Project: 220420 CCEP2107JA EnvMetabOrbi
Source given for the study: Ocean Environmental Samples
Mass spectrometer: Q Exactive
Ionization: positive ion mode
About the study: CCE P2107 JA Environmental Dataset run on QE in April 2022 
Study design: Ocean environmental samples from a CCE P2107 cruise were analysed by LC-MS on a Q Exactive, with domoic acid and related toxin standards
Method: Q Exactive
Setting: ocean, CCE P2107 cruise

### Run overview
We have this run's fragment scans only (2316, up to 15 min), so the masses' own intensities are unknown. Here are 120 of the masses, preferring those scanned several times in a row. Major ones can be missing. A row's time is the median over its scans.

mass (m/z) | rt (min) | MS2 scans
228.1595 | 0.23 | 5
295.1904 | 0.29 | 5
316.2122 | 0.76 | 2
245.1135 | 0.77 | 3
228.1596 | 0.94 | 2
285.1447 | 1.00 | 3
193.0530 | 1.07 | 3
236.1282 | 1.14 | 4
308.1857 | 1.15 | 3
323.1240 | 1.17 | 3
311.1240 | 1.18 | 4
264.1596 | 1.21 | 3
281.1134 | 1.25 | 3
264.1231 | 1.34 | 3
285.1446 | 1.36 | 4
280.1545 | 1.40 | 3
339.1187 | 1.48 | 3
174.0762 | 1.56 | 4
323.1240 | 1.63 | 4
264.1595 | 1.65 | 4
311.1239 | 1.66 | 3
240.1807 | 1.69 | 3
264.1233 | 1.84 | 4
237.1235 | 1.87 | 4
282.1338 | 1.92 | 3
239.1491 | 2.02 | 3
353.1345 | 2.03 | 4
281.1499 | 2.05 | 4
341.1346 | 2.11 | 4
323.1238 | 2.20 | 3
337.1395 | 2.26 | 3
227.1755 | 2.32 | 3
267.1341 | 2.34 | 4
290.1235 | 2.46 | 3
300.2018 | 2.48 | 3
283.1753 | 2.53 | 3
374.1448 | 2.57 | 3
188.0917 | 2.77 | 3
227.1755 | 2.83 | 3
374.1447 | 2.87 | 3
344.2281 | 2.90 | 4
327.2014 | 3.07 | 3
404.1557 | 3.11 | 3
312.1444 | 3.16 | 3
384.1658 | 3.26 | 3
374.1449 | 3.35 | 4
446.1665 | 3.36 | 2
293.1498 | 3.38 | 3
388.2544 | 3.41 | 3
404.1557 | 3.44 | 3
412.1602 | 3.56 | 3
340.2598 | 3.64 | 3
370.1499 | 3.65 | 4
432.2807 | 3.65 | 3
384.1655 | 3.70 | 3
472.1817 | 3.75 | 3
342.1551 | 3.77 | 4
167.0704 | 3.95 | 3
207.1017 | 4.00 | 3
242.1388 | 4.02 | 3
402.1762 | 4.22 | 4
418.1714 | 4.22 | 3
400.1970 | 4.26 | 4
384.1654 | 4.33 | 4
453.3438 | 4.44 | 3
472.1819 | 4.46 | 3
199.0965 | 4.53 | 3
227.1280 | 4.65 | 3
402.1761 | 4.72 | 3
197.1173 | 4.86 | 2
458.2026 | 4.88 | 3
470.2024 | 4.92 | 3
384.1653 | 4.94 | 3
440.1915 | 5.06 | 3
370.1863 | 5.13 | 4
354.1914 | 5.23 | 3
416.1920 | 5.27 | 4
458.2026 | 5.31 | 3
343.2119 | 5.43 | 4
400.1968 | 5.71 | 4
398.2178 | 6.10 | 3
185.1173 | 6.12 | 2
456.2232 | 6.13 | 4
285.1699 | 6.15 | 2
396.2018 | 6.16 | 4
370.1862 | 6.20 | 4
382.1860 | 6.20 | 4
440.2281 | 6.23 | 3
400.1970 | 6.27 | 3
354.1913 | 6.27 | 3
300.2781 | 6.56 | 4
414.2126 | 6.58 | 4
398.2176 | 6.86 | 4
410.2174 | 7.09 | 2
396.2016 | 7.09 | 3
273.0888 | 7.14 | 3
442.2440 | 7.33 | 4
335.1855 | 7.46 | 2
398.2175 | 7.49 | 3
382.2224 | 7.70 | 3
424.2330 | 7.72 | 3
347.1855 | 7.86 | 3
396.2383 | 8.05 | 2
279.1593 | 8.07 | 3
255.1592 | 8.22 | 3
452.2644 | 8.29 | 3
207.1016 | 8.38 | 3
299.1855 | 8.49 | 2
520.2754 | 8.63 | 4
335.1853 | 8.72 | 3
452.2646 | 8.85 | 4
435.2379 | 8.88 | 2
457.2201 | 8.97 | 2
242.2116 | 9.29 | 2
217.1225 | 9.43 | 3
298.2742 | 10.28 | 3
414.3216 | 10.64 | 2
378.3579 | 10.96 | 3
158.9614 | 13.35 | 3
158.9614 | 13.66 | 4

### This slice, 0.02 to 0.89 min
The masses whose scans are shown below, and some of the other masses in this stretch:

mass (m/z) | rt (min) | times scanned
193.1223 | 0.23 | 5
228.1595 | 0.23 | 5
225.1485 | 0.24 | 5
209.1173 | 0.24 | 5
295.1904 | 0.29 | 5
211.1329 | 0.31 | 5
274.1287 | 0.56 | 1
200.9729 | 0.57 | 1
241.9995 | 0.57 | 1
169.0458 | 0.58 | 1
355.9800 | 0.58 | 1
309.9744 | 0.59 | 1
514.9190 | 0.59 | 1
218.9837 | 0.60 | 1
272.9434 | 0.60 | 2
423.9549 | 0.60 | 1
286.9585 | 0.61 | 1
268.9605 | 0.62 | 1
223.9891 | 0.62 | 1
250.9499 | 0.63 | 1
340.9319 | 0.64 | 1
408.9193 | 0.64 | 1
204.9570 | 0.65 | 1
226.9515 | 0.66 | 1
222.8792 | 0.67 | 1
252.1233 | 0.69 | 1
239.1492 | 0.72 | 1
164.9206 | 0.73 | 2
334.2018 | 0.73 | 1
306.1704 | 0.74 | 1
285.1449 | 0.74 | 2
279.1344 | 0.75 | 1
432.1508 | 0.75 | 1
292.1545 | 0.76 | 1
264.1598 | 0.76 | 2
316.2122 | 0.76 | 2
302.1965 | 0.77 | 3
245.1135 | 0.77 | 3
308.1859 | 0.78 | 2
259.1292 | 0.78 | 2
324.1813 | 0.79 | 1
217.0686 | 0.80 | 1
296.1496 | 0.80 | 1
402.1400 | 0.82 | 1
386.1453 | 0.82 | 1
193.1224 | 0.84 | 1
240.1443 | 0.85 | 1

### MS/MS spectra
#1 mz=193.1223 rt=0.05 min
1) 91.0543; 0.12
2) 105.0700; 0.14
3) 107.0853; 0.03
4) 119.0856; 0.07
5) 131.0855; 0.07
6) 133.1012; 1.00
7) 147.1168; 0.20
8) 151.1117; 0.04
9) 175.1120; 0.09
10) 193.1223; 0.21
Ion formula C12H17O2+; adduct and structure open. Possibly formed in the source.
Peaks: m/z 193.1223 C12H17O2+ precursor; m/z 175.1120 C12H15O+ (H2O lost); m/z 147.1168 C11H15+ (CH2O2 lost); m/z 133.1012 C10H13+ (C2H4O2 lost); m/z 131.0855 C10H11+ (C2H6O2 lost); m/z 119.0856 C9H11+ (C3H6O2 lost); m/z 105.0700 C8H9+ (C4H8O2 lost); m/z 91.0543 C7H7+

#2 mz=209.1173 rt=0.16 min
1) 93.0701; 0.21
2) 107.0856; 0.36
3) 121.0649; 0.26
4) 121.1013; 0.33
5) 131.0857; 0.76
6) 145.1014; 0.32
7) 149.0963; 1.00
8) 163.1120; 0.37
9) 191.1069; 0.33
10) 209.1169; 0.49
Ion formula C12H17O3+; adduct and structure open.
Peaks: m/z 209.1169 C12H17O3+ precursor; m/z 191.1069 C12H15O2+ (H2O lost); m/z 163.1120 C11H15O+ (CH2O2 lost); m/z 149.0963 C10H13O+ (C2H4O2 lost); m/z 145.1014 C11H13+ (CH2O2 + H2O lost); m/z 131.0857 C10H11+ (C2H6O3 lost); m/z 121.1013 C9H13+ (C3H4O3 lost); m/z 121.0649 C8H9O+ (C4H8O2 lost); m/z 107.0856 C8H11+; m/z 93.0701 C7H9+

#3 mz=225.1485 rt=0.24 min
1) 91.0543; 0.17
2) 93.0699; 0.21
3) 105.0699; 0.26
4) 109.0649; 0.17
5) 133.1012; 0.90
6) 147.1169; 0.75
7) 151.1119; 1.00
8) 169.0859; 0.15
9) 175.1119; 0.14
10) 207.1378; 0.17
Ion C13H21O3+, likely [M+H]+ of C13H20O3; structure open.
Possible structures for C13H20O3 [M+H]+ (probability): Methyl jasmonate, CCC=CCC1C(=O)CCC1CC(=O)OC 22%; other 78%
Peaks: m/z 207.1378 C13H19O2+ (H2O lost); m/z 175.1119 C12H15O+; m/z 169.0859 C9H13O3+ (C4H8 lost); m/z 151.1119 C10H15O+ (C3H6O2 lost); m/z 147.1169 C11H15+ (C2H6O3 lost); m/z 133.1012 C10H13+ (C3H8O3 lost); m/z 109.0649 C7H9O+; m/z 105.0699 C8H9+; m/z 93.0699 C7H9+; m/z 91.0543 C7H7+

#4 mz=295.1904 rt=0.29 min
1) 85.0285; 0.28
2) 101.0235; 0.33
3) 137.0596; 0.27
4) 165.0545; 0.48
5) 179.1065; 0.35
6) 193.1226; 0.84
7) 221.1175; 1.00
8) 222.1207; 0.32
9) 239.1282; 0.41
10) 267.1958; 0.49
Ion formula C17H27O4+; adduct and structure open.
Peaks: m/z 267.1958 C16H27O3+ (CO lost); m/z 239.1282 C13H19O4+ (C4H8 lost); m/z 221.1175 C13H17O3+ (C4H10O lost); m/z 193.1226 C12H17O2+; m/z 179.1065 C11H15O2+; m/z 165.0545 C9H9O3+; m/z 137.0596 C8H9O2+; m/z 101.0235 C4H5O3+; m/z 85.0285 C4H5O2+

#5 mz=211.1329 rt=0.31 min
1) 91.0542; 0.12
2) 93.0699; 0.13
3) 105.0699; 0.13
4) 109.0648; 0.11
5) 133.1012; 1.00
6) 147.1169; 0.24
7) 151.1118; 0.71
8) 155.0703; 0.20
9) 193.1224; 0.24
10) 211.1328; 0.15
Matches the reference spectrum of Jasmonic acid. Formula C12H18O3, ion [M+H]+, structure CCC=CCC1C(=O)CCC1CC(=O)O.
Peaks: m/z 211.1328 C12H19O3+ precursor; m/z 193.1224 C12H17O2+ (H2O lost); m/z 155.0703 C8H11O3+ from *CC1C(=O)CCC1CC(=O)O; m/z 151.1118 C10H15O+ from *C1CCC(=O)C1CC=CCC; m/z 147.1169 C11H15+ (CH2O2 + H2O lost); m/z 133.1012 C10H13+ (C2H6O3 lost); m/z 109.0648 C7H9O+; m/z 105.0699 C8H9+; m/z 93.0699 C7H9+; m/z 91.0542 C7H7+

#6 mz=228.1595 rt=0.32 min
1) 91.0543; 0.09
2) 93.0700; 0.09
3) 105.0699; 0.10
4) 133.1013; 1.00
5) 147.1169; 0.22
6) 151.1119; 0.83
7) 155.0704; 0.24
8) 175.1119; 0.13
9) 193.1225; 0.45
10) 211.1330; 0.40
Ion formula C12H22NO3+; adduct and structure open.
Peaks: m/z 211.1330 C12H19O3+ (NH3 lost); m/z 193.1225 C12H17O2+ (H2O + NH3 lost); m/z 175.1119 C12H15O+ (2 H2O + NH3 lost); m/z 155.0704 C8H11O3+ (C4H11N lost); m/z 151.1119 C10H15O+ (C2H7NO2 lost); m/z 147.1169 C11H15+; m/z 133.1013 C10H13+; m/z 105.0699 C8H9+; m/z 93.0700 C7H9+; m/z 91.0543 C7H7+

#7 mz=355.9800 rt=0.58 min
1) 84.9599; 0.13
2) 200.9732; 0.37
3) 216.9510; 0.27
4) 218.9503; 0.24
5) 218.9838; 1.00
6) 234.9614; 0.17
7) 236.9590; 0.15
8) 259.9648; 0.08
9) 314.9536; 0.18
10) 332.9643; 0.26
Likely inorganic or metal-containing ion.

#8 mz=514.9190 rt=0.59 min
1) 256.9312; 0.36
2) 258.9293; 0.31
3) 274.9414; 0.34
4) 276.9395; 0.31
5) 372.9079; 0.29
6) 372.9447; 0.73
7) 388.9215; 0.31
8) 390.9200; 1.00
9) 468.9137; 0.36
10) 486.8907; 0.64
Likely inorganic or metal-containing ion.

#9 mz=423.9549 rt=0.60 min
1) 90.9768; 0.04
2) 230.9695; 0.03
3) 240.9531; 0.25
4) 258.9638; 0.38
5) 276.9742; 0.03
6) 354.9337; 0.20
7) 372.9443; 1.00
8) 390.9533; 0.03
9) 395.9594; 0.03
Likely inorganic or metal-containing ion.

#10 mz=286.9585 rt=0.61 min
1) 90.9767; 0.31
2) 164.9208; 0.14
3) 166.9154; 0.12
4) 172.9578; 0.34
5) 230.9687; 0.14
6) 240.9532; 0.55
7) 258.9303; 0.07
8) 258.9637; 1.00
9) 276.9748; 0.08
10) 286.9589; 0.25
Likely inorganic or metal-containing ion.

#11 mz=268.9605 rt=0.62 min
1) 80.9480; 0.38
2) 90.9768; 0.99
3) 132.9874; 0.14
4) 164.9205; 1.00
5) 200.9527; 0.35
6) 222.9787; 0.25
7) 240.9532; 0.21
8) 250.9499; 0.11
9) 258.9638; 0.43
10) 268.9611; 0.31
Likely inorganic or metal-containing ion.

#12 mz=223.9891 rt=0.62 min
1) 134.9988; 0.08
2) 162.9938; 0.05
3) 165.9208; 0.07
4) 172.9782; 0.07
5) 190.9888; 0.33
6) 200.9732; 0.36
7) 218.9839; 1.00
Likely metal adduct ion.

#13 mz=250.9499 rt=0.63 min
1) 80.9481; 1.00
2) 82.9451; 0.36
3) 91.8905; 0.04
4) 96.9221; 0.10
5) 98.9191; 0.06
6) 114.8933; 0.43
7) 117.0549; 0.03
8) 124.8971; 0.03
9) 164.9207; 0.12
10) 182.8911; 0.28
Likely inorganic or metal-containing ion.

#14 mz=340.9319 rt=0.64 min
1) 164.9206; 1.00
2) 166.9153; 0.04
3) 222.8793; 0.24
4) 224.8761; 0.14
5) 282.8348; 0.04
Likely inorganic or metal-containing ion.

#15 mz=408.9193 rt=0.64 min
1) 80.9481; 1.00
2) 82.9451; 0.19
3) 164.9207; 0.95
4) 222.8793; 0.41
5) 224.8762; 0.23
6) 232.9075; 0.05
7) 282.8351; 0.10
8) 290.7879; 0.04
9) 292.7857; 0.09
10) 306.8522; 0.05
Likely inorganic or metal-containing ion.

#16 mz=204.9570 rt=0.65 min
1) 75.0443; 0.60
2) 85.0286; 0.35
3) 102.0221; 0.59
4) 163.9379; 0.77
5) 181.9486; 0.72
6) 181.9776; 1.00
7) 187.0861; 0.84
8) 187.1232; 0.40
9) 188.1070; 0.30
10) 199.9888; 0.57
Likely inorganic or metal-containing ion. A better scan would help confirm this.

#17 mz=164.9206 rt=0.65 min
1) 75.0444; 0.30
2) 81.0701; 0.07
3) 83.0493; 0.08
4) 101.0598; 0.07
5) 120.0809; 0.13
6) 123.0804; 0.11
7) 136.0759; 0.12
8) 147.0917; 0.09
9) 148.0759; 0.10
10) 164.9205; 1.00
No confident formula. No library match.

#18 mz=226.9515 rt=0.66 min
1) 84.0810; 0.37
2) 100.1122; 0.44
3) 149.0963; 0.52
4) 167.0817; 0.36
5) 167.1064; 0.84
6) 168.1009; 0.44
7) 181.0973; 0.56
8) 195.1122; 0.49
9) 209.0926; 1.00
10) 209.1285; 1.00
Likely salt cluster ion. A better scan would help confirm this.

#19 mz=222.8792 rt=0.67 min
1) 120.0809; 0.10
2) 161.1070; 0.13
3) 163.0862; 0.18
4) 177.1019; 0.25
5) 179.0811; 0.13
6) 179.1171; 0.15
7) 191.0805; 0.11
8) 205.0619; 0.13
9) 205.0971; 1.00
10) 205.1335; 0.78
No confident formula. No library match.

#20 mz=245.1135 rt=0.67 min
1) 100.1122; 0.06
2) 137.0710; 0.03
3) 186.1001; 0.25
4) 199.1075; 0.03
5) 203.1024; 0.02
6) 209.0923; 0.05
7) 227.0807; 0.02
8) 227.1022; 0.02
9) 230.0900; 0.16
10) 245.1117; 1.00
Losses from the precursor: 2 H2O to 209.0923, CH2O2 to 199.1075. Low-mass fragments fit 137.0710 C7H9N2O+, 100.1122 C6H14N+. No confident formula. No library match.

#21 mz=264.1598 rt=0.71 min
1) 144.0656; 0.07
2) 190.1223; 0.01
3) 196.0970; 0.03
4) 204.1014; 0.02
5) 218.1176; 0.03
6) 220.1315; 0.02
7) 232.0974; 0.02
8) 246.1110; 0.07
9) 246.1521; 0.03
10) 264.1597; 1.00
Best ion formula, uncertain: C15H22NO3+. A better scan would help confirm this.
Peaks: m/z 264.1597 C15H22NO3+ precursor; m/z 218.1176 C13H16NO2+ (C2H6O lost); m/z 204.1014 C12H14NO2+ (C3H8O lost); m/z 196.0970 C10H14NO3+ (C5H8 lost); m/z 190.1223 C12H16NO+ (C3H6O2 lost); m/z 144.0656 C6H10NO3+

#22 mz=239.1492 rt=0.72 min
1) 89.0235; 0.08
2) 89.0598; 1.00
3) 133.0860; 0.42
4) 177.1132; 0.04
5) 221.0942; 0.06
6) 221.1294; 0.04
Likely pentaethylene glycol, OCCOCCOCCOCCOCCO or a close isomer (C10H22O6, [M+H]+). Likely class: Organooxygen compounds.
Possible structures for C10H22O6 [M+H]+ (probability): pentaethylene glycol, OCCOCCOCCOCCOCCO 42%; other 58%
Peaks: m/z 133.0860 C6H13O3+; m/z 89.0598 C4H9O2+; m/z 89.0235 C3H5O3+

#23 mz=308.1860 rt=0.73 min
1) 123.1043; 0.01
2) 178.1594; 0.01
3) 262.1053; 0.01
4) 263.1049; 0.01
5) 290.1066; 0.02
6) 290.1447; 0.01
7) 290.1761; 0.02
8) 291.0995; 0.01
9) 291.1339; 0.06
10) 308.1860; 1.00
Best ion formula, uncertain: C17H26NO4+.

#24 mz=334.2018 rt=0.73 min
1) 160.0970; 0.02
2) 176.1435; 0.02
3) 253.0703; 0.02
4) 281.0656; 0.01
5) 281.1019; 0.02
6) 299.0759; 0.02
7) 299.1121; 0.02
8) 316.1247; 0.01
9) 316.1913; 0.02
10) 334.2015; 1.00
Best ion formula, uncertain: C19H28NO4+. A better scan would help confirm this.

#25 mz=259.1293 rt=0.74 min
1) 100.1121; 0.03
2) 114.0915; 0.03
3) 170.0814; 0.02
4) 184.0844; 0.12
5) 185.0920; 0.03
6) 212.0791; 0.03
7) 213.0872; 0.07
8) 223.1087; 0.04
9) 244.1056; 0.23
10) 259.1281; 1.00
Ion C11H19N2O5+, likely [M+H]+ of C11H18N2O5; structure open.
Possible structures for C11H18N2O5 [M+H]+ (probability): aplysiapalythine C, CN=C1CC(O)(CO)CC(NCC(=O)O)=C1OC 29%; COC1=C(NC=C(O)CO)CC(O)(CO)CC1=N (in silico) 6%; other 65%
Peaks: m/z 259.1281 C11H19N2O5+ precursor; m/z 244.1056 C10H16N2O5+•; m/z 223.1087 C11H15N2O3+ (2 H2O lost); m/z 213.0872 C9H13N2O4+ (C2H6O lost); m/z 212.0791 C9H12N2O4+•; m/z 185.0920 C8H13N2O3+ (C3H6O2 lost); m/z 184.0844 C8H12N2O3+•; m/z 170.0814 C8H12NO3+ (C3H7NO2 lost); m/z 114.0915 C6H12NO+; m/z 100.1121 C6H14N+

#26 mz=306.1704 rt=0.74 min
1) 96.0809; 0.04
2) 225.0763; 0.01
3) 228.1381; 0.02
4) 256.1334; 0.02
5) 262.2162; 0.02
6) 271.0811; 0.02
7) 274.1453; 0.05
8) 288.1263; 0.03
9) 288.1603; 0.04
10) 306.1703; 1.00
Ion C17H24NO4+, likely [M+H]+ of C17H23NO4; structure open.
Possible structures for C17H23NO4 [M+H]+ (probability): COC1CC=C2CCN3CCCC4(O)COC(=O)C=C4C23C1 18%; other 82%
Peaks: m/z 306.1703 C17H24NO4+ precursor; m/z 288.1603 C17H22NO3+ (H2O lost); m/z 256.1334 C16H18NO2+; m/z 228.1381 C15H18NO+ (C2H6O3 lost); m/z 96.0809 C6H10N+

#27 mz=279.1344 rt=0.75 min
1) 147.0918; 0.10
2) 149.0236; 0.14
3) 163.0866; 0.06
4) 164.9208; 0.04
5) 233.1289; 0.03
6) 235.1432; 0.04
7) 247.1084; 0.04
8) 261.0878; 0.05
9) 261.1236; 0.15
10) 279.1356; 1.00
Ion formula C14H19N2O4+; adduct and structure open.
Peaks: m/z 279.1356 C14H19N2O4+ precursor; m/z 261.1236 C14H17N2O3+ (H2O lost); m/z 247.1084 C13H15N2O3+ (CH4O lost); m/z 233.1289 C13H17N2O2+ (CH2O2 lost); m/z 163.0866 C9H11N2O+; m/z 149.0236 C8H5O3+; m/z 147.0918 C9H11N2+

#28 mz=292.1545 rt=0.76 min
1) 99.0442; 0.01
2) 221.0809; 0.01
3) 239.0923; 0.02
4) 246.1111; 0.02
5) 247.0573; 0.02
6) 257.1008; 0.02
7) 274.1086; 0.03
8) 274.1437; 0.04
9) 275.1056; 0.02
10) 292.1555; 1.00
Best ion formula, uncertain: C16H22NO4+.
Peaks: m/z 292.1555 C16H22NO4+ precursor; m/z 274.1437 C16H20NO3+ (H2O lost); m/z 221.0809 C12H13O4+ (C4H9N lost); m/z 99.0442 C5H7O2+

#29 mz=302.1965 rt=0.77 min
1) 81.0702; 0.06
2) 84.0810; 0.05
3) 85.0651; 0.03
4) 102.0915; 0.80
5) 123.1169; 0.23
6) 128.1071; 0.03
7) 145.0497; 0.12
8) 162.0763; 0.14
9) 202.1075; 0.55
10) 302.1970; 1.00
Tentatively CC1(C)CC(OC(=O)CCC(=O)O)CC(C)(C)N1CCO or a related isomer (C15H27NO5, [M+H]+).
Peaks: m/z 302.1970 C15H28NO5+ precursor; m/z 202.1075 C9H16NO4+; m/z 162.0763 C6H12NO4+; m/z 145.0497 C6H9O4+; m/z 123.1169 C9H15+; m/z 102.0915 C5H12NO+; m/z 84.0810 C5H10N+; m/z 81.0702 C6H9+

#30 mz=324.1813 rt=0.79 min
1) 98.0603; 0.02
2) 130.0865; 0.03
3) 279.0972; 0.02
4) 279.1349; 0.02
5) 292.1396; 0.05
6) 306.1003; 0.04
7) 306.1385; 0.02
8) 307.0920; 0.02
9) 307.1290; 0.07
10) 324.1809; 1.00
Best ion formula, uncertain: C17H26NO5+. This ion alone may not settle the call.

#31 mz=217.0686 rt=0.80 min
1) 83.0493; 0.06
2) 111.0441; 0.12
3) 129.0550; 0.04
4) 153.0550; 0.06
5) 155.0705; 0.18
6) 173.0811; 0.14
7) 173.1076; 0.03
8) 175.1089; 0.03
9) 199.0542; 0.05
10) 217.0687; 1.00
Ion C7H14NaO6+, likely [M+Na]+ of C7H14O6; structure open.

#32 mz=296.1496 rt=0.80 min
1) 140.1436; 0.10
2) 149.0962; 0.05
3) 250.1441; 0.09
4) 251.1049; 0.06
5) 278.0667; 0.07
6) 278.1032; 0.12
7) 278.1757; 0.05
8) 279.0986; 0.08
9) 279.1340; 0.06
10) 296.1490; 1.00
Ion C15H22NO5+, likely [M+H]+ of C15H21NO5; structure open.
Peaks: m/z 296.1490 C15H22NO5+ precursor; m/z 250.1441 C14H20NO3+ (CH2O2 lost); m/z 149.0962 C10H13O+; m/z 140.1436 C9H18N+

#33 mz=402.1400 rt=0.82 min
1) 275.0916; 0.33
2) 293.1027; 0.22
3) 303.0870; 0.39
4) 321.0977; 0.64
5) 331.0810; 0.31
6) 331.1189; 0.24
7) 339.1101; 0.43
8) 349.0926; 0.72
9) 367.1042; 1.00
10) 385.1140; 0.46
Ion formula C17H24NO10+; adduct and structure open.
Peaks: m/z 385.1140 C17H21O10+ (NH3 lost); m/z 349.0926 C17H17O8+ (2 H2O + NH3 lost); m/z 331.0810 C17H15O7+; m/z 321.0977 C16H17O7+; m/z 303.0870 C16H15O6+; m/z 293.1027 C15H17O6+; m/z 275.0916 C15H15O5+

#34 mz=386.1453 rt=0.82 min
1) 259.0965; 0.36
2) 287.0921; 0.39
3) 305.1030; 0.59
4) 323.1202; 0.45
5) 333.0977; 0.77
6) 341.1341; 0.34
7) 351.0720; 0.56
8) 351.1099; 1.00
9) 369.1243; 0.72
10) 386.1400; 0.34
Ion formula C17H24NO9+; adduct and structure open.
Peaks: m/z 333.0977 C17H17O7+ (2 H2O + NH3 lost); m/z 305.1030 C16H17O6+; m/z 287.0921 C16H15O5+; m/z 259.0965 C15H15O4+

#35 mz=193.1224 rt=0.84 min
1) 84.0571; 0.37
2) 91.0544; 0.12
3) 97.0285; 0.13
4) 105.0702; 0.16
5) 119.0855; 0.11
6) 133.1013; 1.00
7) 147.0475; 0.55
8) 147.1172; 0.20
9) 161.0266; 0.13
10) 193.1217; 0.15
Ion formula C12H17O2+; adduct and structure open. Possibly formed in the source.
Peaks: m/z 193.1217 C12H17O2+ precursor; m/z 147.1172 C11H15+ (CH2O2 lost); m/z 133.1013 C10H13+ (C2H4O2 lost); m/z 119.0855 C9H11+ (C3H6O2 lost); m/z 105.0702 C8H9+ (C4H8O2 lost); m/z 97.0285 C5H5O2+ (C7H12 lost); m/z 91.0544 C7H7+

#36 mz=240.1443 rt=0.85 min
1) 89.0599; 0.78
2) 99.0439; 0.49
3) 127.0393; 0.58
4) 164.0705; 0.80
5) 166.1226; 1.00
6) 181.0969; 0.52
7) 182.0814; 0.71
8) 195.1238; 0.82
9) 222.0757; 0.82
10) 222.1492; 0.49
Best ion formula, uncertain: C9H22NO6+. The call may need more than this one scan.

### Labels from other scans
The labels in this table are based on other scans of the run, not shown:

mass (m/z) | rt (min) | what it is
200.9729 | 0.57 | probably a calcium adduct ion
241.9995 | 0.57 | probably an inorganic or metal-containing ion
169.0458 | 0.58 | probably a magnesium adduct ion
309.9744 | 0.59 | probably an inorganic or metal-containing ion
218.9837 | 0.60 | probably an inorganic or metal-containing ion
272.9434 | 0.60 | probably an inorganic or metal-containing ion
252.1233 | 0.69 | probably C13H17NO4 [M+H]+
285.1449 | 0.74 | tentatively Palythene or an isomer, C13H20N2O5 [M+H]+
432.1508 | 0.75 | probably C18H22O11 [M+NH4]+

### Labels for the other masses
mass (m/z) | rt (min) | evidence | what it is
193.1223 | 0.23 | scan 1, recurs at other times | C12H17O2+ (perhaps background, or a peak's tail)
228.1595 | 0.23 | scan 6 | C12H22NO3+
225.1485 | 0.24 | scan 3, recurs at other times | probably C13H20O3 [M+H]+ (perhaps background, or a peak's tail)
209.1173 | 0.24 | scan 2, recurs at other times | C12H17O3+ (perhaps background, or a peak's tail)
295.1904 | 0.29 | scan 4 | C17H27O4+
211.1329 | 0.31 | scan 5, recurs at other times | putatively Jasmonic acid, C12H18O3 [M+H]+ (perhaps background, or a peak's tail)
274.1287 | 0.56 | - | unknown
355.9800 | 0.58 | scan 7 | probably an inorganic or metal-containing ion
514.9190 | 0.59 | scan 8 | probably an inorganic or metal-containing ion
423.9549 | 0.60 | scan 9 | probably an inorganic or metal-containing ion
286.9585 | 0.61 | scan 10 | probably an inorganic or metal-containing ion
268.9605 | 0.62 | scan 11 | probably an inorganic or metal-containing ion
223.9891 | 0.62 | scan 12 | probably a metal adduct ion
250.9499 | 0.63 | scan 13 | probably an inorganic or metal-containing ion
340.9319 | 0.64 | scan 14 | probably an inorganic or metal-containing ion
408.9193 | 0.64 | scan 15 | probably an inorganic or metal-containing ion
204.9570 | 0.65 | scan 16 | probably an inorganic or metal-containing ion
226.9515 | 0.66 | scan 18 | probably a salt cluster ion
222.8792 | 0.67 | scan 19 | unknown
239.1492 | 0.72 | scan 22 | likely pentaethylene glycol or an isomer, C10H22O6 [M+H]+, usually a lab contaminant
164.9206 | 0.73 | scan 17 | unknown
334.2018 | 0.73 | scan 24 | tentatively C19H28NO4+
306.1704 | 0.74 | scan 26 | probably C17H23NO4 [M+H]+
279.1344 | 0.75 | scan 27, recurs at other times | C14H19N2O4+ (perhaps background, or a peak's tail)
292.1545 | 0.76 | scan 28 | tentatively C16H22NO4+
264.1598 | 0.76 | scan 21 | tentatively C15H22NO3+
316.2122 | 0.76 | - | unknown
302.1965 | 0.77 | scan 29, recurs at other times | tentatively CC1(C)CC(OC(=O)CCC(=O)O)CC(C)(C)N1CCO or an isomer, C15H27NO5 [M+H]+, usually a lab contaminant (perhaps background, or a peak's tail)
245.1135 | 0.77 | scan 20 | unknown
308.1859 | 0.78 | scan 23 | tentatively C17H26NO4+
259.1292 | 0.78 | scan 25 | probably C11H18N2O5 [M+H]+
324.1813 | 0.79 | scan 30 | tentatively C17H26NO5+
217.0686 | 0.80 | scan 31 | probably C7H14O6 [M+Na]+
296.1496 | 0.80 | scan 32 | probably C15H21NO5 [M+H]+
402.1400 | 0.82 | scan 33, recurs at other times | C17H24NO10+ (perhaps background, or a peak's tail)
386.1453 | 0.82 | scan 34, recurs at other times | C17H24NO9+ (perhaps background, or a peak's tail)
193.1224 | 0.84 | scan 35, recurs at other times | C12H17O2+ (perhaps background, or a peak's tail)
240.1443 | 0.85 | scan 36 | tentatively C9H22NO6+